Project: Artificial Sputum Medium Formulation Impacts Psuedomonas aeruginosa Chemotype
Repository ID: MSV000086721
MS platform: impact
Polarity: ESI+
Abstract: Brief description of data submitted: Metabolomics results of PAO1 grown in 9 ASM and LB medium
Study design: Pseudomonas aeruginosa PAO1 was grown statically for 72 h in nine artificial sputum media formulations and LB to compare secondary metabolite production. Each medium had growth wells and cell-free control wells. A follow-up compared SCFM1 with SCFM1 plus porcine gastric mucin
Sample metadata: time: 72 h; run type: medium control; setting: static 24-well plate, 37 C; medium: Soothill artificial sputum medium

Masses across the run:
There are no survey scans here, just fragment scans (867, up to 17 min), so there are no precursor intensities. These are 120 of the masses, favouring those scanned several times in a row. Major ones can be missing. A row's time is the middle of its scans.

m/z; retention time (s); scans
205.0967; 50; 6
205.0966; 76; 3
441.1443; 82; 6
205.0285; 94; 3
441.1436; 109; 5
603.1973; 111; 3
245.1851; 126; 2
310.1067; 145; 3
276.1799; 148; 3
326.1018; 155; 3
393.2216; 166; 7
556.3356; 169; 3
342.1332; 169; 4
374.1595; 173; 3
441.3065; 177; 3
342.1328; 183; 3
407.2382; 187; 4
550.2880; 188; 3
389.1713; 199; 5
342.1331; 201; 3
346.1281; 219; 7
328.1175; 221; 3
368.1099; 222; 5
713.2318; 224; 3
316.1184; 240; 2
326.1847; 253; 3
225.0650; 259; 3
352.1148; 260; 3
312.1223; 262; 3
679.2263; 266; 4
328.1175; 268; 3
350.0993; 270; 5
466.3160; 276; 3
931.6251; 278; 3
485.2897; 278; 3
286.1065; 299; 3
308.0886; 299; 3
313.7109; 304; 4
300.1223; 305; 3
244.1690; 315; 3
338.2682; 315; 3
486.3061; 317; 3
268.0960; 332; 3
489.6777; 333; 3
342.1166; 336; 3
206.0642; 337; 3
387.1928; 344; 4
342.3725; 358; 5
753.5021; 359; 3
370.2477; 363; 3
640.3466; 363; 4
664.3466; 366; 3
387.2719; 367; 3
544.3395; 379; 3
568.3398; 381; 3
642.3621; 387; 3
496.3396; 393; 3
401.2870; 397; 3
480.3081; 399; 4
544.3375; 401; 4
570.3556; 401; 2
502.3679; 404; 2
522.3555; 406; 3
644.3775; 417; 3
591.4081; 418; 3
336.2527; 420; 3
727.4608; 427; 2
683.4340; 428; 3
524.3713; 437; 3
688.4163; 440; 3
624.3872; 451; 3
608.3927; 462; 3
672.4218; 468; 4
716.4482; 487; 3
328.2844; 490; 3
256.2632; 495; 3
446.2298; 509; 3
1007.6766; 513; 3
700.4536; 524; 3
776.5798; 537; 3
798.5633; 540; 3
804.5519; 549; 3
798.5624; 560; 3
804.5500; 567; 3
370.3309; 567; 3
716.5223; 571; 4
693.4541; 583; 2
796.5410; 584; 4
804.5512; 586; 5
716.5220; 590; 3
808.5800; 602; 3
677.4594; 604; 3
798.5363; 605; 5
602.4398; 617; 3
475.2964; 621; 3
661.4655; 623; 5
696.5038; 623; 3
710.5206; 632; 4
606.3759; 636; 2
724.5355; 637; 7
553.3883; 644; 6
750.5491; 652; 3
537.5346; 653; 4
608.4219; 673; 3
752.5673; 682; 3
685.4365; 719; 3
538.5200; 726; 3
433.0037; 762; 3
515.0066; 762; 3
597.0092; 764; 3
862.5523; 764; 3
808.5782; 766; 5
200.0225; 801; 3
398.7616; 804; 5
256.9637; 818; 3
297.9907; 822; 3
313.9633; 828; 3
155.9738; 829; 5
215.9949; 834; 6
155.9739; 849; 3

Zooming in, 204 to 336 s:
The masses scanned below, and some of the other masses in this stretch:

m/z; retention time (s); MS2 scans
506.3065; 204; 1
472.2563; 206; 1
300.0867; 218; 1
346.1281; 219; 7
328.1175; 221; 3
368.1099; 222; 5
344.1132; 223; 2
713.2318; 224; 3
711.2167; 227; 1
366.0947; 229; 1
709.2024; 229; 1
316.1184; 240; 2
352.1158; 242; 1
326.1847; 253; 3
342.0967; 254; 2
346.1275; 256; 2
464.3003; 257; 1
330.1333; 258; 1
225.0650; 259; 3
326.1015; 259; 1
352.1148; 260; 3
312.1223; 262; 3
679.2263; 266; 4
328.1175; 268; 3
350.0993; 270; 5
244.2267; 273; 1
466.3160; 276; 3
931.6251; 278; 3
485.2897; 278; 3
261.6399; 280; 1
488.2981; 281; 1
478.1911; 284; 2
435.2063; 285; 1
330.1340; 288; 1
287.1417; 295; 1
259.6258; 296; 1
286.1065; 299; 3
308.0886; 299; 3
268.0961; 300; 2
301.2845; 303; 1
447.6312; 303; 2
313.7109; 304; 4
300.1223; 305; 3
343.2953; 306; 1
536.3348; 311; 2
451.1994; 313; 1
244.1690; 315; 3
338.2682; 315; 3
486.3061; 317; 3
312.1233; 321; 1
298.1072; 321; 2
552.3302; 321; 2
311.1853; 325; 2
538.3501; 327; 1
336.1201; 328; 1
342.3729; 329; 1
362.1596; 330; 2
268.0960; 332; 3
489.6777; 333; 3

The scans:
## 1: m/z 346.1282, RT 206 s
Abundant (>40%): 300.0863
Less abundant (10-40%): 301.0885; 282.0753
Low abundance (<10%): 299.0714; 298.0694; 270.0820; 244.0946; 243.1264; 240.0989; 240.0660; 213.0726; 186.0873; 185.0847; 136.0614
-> Ion C18H20NO6+, likely [M+H]+ of C18H19NO6; structure open.
Fragment ions: 282.0753 C16H12NO4+; 300.0863 C16H14NO5+ (loss of C2H6O)

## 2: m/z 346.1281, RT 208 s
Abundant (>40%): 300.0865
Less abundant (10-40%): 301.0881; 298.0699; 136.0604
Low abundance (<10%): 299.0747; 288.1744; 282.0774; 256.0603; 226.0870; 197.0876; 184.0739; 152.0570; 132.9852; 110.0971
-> Ion C18H20NO6+, likely [M+H]+ of C18H19NO6; structure open.
Fragment ions: 136.0604 C4H10NO4+; 226.0870 C14H12NO2+; 256.0603 C14H10NO4+ (loss of C4H10O2); 282.0774 C16H12NO4+; 298.0699 C16H12NO5+; 300.0865 C16H14NO5+ (loss of C2H6O)

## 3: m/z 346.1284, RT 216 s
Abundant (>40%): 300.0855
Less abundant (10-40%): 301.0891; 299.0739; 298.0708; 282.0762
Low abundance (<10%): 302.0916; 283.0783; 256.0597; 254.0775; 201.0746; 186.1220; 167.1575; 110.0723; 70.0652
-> Ion C18H20NO6+, likely [M+H]+ of C18H19NO6; structure open.
Fragment ions: 256.0597 C14H10NO4+ (loss of C4H10O2); 282.0762 C16H12NO4+; 298.0708 C16H12NO5+; 300.0855 C16H14NO5+ (loss of C2H6O)

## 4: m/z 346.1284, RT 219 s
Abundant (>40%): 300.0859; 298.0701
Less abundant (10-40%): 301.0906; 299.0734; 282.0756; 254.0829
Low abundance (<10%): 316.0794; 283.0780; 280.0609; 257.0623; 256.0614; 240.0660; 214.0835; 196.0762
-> Ion C18H20NO6+, likely [M+H]+ of C18H19NO6; structure open.
Fragment ions: 196.0762 C13H10NO+; 256.0614 C14H10NO4+ (loss of C4H10O2); 282.0756 C16H12NO4+; 298.0701 C16H12NO5+; 300.0859 C16H14NO5+ (loss of C2H6O)

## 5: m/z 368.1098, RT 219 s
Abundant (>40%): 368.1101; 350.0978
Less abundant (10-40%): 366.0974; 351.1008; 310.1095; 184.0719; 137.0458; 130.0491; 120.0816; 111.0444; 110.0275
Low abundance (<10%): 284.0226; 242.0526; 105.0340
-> This mass peaks at the same time as that of scan 1, and the two masses fit one molecule, C18H19NO6, as [M+H]+ there and [M+Na]+ here. The ion is then C18H19NNaO6+.

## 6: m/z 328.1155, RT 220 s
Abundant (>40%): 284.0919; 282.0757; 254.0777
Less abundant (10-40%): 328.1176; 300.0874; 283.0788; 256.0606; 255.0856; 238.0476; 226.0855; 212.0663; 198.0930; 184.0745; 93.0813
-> Unassigned.

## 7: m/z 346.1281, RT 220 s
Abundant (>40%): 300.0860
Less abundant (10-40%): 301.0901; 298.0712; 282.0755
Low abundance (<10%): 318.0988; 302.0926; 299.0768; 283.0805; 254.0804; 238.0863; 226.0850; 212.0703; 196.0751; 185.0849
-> Ion C18H20NO6+, likely [M+H]+ of C18H19NO6; structure open.
Fragment ions: 254.0804 C15H12NO3+ (loss of C3H8O3); 282.0755 C16H12NO4+; 298.0712 C16H12NO5+; 300.0860 C16H14NO5+ (loss of C2H6O)

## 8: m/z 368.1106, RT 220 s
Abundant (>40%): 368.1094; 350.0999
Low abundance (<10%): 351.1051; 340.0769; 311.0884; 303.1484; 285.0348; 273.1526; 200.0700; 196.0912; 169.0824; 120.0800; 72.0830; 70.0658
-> This mass peaks at the same time as that of scan 1, and together they fit one molecule, C18H19NO6, as [M+H]+ there and [M+Na]+ here. The ion is then C18H19NNaO6+.
Fragment ions: 70.0658 C4H8N+; 120.0800 C8H10N+; 200.0700 C12H10NO2+; 311.0884 C16H16NaO5+ (loss of C2H3NO); 350.0999 C18H17NNaO5+ (loss of H2O); 368.1094 precursor

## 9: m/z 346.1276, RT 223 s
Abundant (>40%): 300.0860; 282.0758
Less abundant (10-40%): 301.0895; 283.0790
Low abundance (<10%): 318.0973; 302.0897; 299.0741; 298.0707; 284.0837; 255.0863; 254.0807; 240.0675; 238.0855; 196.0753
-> Ion C18H20NO6+, likely [M+H]+ of C18H19NO6; structure open.
Fragment ions: 254.0807 C15H12NO3+ (loss of C3H8O3); 282.0758 C16H12NO4+; 298.0707 C16H12NO5+; 300.0860 C16H14NO5+ (loss of C2H6O)

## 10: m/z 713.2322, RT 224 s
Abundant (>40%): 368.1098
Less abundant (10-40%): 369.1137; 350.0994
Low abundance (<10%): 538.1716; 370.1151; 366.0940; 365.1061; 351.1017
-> Tentative composition C36H38N2NaO12+.
Fragment ions: 350.0994 C18H17NNaO5+; 368.1098 C18H19NNaO6+

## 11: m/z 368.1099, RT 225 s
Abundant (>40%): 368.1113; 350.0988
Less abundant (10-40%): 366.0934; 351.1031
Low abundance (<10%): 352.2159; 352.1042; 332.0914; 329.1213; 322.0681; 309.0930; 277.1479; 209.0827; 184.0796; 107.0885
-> This mass peaks at the same time as that of scan 1, and the two masses fit one molecule, C18H19NO6, as [M+H]+ there and [M+Na]+ here. That would make the ion C18H19NNaO6+.
Fragment ions: 350.0988 C18H17NNaO5+ (loss of H2O); 368.1113 precursor

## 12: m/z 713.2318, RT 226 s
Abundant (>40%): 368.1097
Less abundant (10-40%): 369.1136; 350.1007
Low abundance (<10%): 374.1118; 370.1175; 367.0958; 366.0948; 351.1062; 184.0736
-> Tentative composition C36H38N2NaO12+.
Fragment ions: 366.0948 C18H17NNaO6+; 368.1097 C18H19NNaO6+

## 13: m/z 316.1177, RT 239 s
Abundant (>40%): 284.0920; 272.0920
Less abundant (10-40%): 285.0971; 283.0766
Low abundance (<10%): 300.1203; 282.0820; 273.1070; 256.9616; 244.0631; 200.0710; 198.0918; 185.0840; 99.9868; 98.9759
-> Ion C17H18NO5+, likely [M+H]+ of C17H17NO5; structure open.
Candidates for C17H17NO5 [M+H]+, with the chance of each: CCN1C(=O)C(=Cc2ccc3c(c2)OCO3)C(C(=O)OC)=C1C 10%; none of these 90%
Fragment ions: 198.0918 C13H12NO+; 200.0710 C12H10NO2+; 272.0920 C15H14NO4+ (loss of C2H4O); 284.0920 C16H14NO4+ (loss of CH4O)

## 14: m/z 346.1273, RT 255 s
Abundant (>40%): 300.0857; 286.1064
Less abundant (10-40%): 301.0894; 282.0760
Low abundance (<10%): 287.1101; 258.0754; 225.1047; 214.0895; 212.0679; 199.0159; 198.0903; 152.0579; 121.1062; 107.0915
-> Ion C18H20NO6+, likely [M+H]+ of C18H19NO6; structure open.
Fragment ions: 258.0754 C14H12NO4+ (loss of C4H8O2); 282.0760 C16H12NO4+; 286.1064 C16H16NO4+ (loss of C2H4O2); 300.0857 C16H14NO5+ (loss of C2H6O)

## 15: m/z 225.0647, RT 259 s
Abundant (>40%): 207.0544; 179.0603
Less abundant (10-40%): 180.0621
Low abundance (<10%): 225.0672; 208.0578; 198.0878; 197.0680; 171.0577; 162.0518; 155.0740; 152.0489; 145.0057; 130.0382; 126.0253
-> [M+H]+ of C13H8N2O2, probably phenazine-1-carboxylic acid, O=C(O)c1cccc2nc3ccccc3nc12. A better scan would help confirm this.
Candidates for C13H8N2O2 [M+H]+, with the chance of each: phenazine-1-carboxylic acid, O=C(O)c1cccc2nc3ccccc3nc12 87%; none of these 13%
Fragment ions: 152.0489 C11H6N+ (loss of C2H3NO2); 179.0603 C12H7N2+ (loss of CH2O2); 207.0544 C13H7N2O+ (loss of H2O); 225.0672 precursor

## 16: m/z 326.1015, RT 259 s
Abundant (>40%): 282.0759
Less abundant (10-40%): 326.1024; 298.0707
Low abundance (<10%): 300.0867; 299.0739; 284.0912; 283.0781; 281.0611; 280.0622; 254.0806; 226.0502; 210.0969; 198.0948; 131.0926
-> Tentative composition C18H16NO5+.
Fragment ions: 226.0502 C13H8NO3+; 254.0806 C15H12NO3+ (loss of C3H4O2); 282.0759 C16H12NO4+ (loss of C2H4O); 284.0912 C16H14NO4+ (loss of C2H2O); 298.0707 C16H12NO5+ (loss of C2H4); 300.0867 C16H14NO5+ (loss of C2H2); 326.1024 precursor

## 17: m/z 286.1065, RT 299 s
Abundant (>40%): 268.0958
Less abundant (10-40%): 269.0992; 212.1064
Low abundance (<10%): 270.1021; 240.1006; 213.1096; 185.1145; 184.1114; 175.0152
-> [M+H]+ of C16H15NO4, probably Coumarin 343, O=C(O)c1cc2cc3c4c(c2oc1=O)CCCN4CCC3.
Candidates for C16H15NO4 [M+H]+, with the chance of each: Coumarin 343, O=C(O)c1cc2cc3c4c(c2oc1=O)CCCN4CCC3 82%; none of these 18%
Fragment ions: 184.1114 C13H14N+; 212.1064 C14H14NO+ (loss of C2H2O3); 268.0958 C16H14NO3+ (loss of H2O)

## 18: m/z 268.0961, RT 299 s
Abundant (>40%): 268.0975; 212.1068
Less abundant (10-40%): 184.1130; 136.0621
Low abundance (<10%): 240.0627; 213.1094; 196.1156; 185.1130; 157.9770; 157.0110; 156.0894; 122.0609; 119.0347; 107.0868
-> Elutes with scan 17, and together they fit one molecule, C16H15NO4, as [M+H]+ there and [M+H-H2O]+ here. That would make the ion C16H14NO3+.
Fragment ions: 122.0609 C7H8NO+; 184.1130 C13H14N+ (loss of C3O3); 212.1068 C14H14NO+ (loss of C2O2); 268.0975 precursor

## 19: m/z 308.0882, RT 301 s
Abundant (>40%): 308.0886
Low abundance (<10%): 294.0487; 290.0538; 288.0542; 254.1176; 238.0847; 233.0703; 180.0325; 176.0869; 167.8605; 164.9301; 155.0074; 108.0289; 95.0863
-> Comes out with scan 17, and the two masses fit one molecule, C16H15NO4, as [M+H]+ there and [M+Na]+ here. That would make the ion C16H15NNaO4+.

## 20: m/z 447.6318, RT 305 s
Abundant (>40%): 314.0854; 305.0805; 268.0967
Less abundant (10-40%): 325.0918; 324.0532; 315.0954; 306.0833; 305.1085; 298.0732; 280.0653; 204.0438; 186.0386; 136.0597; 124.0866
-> Small ions: 124.0866 C6H10N3+.

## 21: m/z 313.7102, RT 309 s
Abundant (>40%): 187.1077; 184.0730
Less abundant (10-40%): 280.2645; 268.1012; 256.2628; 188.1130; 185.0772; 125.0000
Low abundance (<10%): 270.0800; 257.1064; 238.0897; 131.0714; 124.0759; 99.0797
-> Not annotated.

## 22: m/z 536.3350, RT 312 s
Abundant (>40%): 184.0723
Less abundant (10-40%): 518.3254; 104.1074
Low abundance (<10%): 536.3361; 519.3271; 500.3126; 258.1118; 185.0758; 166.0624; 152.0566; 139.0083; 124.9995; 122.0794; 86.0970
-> Ion C26H51NO8P+, likely [M+H]+ of C26H50NO8P; structure open. Class: Glycerophospholipids.
Fragment ions: 86.0970 C5H12N+; 104.1074 C5H14NO+; 124.9995 C2H6O4P+; 518.3254 C26H49NO7P+ (loss of H2O); 536.3361 precursor

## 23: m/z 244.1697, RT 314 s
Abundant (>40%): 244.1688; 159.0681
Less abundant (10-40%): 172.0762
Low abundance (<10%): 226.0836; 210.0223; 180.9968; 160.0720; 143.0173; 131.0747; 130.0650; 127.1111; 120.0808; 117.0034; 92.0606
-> Ion C16H22NO+, likely [M+H]+ of C16H21NO; structure open. A better scan would help confirm this.
Candidates for C16H21NO [M+H]+, with the chance of each: HHQ, CCCCCCCc1cc(=O)c2ccccc2[nH]1 22%; 2-(5-methylhexyl)-1H-quinolin-4-one, CC(C)CCCCc1cc(=O)c2ccccc2[nH]1 19%; none of these 59%
Fragment ions: 120.0808 C8H10N+; 130.0650 C9H8N+; 159.0681 C10H9NO+•; 172.0762 C11H10NO+ (loss of C5H12); 244.1688 precursor

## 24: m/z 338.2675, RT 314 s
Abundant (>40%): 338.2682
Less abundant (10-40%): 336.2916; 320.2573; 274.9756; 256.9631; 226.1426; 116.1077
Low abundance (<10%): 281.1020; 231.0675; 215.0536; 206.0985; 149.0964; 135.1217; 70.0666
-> Composition C20H36NO3+; not identified further. A better scan would help confirm this.

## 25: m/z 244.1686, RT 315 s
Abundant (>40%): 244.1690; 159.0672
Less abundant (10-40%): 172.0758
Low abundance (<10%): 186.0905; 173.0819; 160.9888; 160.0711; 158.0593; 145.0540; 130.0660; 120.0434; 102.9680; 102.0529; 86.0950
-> Ion C16H22NO+, likely [M+H]+ of C16H21NO; structure open. A better scan would help confirm this.
Candidates for C16H21NO [M+H]+, with the chance of each: HHQ, CCCCCCCc1cc(=O)c2ccccc2[nH]1 13%; 2-(5-methylhexyl)-1H-quinolin-4-one, CC(C)CCCCc1cc(=O)c2ccccc2[nH]1 12%; none of these 75%
Fragment ions: 130.0660 C9H8N+; 159.0672 C10H9NO+•; 172.0758 C11H10NO+ (loss of C5H12); 244.1690 precursor

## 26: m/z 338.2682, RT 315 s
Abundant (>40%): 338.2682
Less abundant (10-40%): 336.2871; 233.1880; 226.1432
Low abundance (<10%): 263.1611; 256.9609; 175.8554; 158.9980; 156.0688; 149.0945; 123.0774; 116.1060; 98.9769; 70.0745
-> Tentative composition C20H36NO3+.

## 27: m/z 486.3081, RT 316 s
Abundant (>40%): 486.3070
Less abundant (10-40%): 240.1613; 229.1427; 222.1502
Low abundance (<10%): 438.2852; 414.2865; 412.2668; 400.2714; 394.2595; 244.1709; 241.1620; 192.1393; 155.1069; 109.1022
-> Small ions: 155.1069 C9H15O2+.

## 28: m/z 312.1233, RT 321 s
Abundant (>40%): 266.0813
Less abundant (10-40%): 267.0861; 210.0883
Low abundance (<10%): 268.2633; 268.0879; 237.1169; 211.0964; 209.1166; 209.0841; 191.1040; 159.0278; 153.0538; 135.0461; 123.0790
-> Ion C18H18NO4+, likely [M+H]+ of C18H17NO4; structure open.
Fragment ions: 153.0538 C8H9O3+; 210.0883 C11H14O4+•; 266.0813 C16H12NO3+ (loss of C2H6O)

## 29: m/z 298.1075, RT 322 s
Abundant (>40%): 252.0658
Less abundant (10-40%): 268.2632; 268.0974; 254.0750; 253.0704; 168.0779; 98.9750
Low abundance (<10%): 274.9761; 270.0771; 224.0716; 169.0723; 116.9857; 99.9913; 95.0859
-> Ion C17H16NO4+, likely [M+H]+ of C17H15NO4; structure open.
Fragment ions: 95.0859 C7H11+; 168.0779 C9H12O3+•; 224.0716 C14H10NO2+ (loss of C3H6O2); 252.0658 C15H10NO3+ (loss of C2H6O); 268.0974 C16H14NO3+ (loss of CH2O); 270.0771 C15H12NO4+ (loss of C2H4)

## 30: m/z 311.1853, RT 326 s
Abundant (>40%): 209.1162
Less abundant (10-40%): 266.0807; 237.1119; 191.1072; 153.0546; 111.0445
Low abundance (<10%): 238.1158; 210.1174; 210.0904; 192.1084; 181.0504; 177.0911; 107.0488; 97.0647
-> Ion C17H27O5+, likely [M+H]+ of C17H26O5; structure open.
Fragment ions: 97.0647 C6H9O+; 107.0488 C7H7O+; 111.0445 C6H7O2+; 153.0546 C8H9O3+; 177.0911 C11H13O2+; 181.0504 C9H9O4+; 191.1072 C12H15O2+; 209.1162 C12H17O3+; 237.1119 C13H17O4+ (loss of C4H10O)

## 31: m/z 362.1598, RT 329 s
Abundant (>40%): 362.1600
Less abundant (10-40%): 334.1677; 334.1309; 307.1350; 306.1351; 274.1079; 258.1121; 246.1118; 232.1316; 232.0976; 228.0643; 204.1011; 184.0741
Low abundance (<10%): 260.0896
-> Unknown.

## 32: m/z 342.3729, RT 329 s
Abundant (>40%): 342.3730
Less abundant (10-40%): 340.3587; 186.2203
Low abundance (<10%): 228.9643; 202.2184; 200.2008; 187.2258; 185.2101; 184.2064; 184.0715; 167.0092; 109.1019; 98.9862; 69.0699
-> Tentative composition C22H48NO+. A better scan would help confirm this.

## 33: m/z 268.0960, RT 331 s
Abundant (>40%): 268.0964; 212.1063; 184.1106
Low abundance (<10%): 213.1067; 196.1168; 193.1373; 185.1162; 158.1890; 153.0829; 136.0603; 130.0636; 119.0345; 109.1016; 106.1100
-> Composition C16H14NO3+; not identified further. A better scan would help confirm this.

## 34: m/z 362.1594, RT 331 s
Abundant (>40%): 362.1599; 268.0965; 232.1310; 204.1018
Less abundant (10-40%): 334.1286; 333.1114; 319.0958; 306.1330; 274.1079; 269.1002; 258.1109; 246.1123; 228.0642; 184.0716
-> Losses from the precursor: C2H4 to 334.1286.

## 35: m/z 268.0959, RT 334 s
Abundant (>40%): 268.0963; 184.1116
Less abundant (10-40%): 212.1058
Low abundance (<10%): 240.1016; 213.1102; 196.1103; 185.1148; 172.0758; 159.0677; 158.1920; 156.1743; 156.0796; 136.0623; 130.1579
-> Composition C16H14NO3+; not identified further. A better scan would help confirm this.

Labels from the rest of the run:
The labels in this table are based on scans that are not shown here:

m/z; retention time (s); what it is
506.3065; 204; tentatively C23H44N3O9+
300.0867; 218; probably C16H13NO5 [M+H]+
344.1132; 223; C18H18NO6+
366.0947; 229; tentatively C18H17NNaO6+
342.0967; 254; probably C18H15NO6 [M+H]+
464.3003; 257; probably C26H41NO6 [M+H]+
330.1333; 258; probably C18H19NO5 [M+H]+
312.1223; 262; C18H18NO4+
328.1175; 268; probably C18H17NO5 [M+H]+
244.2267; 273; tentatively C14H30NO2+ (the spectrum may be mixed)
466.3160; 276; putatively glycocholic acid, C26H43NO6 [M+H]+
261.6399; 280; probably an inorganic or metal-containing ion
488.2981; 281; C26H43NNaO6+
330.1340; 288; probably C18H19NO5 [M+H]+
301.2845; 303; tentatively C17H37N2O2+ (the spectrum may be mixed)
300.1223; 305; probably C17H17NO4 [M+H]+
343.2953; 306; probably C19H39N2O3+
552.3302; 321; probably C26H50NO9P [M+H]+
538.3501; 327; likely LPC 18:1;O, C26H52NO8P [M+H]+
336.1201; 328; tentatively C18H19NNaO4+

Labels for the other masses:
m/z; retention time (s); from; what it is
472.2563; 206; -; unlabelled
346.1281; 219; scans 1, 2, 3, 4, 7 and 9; probably C18H19NO6 [M+H]+
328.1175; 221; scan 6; unlabelled
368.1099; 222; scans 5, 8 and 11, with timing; probably [M+Na]+ of the molecule that gives 346.1281 (C18H19NO6)
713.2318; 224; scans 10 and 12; tentatively C36H38N2NaO12+
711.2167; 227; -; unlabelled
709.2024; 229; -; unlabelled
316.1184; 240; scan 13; probably C17H17NO5 [M+H]+
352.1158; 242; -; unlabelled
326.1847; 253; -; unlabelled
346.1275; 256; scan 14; probably C18H19NO6 [M+H]+
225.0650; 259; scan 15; likely phenazine-1-carboxylic acid, C13H8N2O2 [M+H]+
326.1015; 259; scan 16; tentatively C18H16NO5+
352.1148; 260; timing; probably [M+Na]+ of the molecule that gives 330.1333 (C18H19NO5)
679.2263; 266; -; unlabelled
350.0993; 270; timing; probably [M+Na]+ of the molecule that gives 328.1175 (C18H17NO5)
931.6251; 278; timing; probably [2M+H]+ of the molecule that gives 466.3160 (putatively glycocholic acid)
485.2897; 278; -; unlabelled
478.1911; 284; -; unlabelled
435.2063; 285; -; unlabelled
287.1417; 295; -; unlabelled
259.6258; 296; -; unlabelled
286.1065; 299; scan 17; likely Coumarin 343, C16H15NO4 [M+H]+, usually a lab contaminant
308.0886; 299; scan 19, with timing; probably [M+Na]+ of the molecule that gives 286.1065 (likely Coumarin 343), usually a lab contaminant
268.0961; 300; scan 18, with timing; probably [M+H-H2O]+ of the molecule that gives 286.1065 (likely Coumarin 343), usually a lab contaminant
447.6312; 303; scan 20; unlabelled
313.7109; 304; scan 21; unlabelled
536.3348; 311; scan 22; probably C26H50NO8P [M+H]+
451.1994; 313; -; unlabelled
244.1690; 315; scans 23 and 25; probably C16H21NO [M+H]+
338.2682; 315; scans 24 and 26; probably C20H36NO3+
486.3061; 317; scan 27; unlabelled
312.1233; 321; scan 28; probably C18H17NO4 [M+H]+
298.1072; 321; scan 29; probably C17H15NO4 [M+H]+
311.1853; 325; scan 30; probably C17H26O5 [M+H]+
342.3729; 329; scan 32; tentatively C22H48NO+
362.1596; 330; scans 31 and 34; unlabelled
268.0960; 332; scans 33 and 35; probably C16H14NO3+
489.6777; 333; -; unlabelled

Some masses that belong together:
- At 219 s, 2 masses probably come from one molecule, C18H19NO6: 346.1281 [M+H]+ and 368.1099 [M+Na]+.
- At 258 s, 2 masses probably come from one molecule, C18H19NO5: 330.1333 [M+H]+ and 352.1148 [M+Na]+.
- At 268 s, 2 masses probably come from one molecule, C18H17NO5: 328.1175 [M+H]+ and 350.0993 [M+Na]+.
- At 276 s, 2 masses probably come from one molecule, putatively glycocholic acid (C26H43NO6): 466.3160 [M+H]+ and 931.6251 [2M+H]+.
- At 299 s, 3 masses probably come from one molecule, likely Coumarin 343 (C16H15NO4), usually a lab contaminant: 286.1065 [M+H]+, 308.0886 [M+Na]+ and 268.0961 [M+H-H2O]+.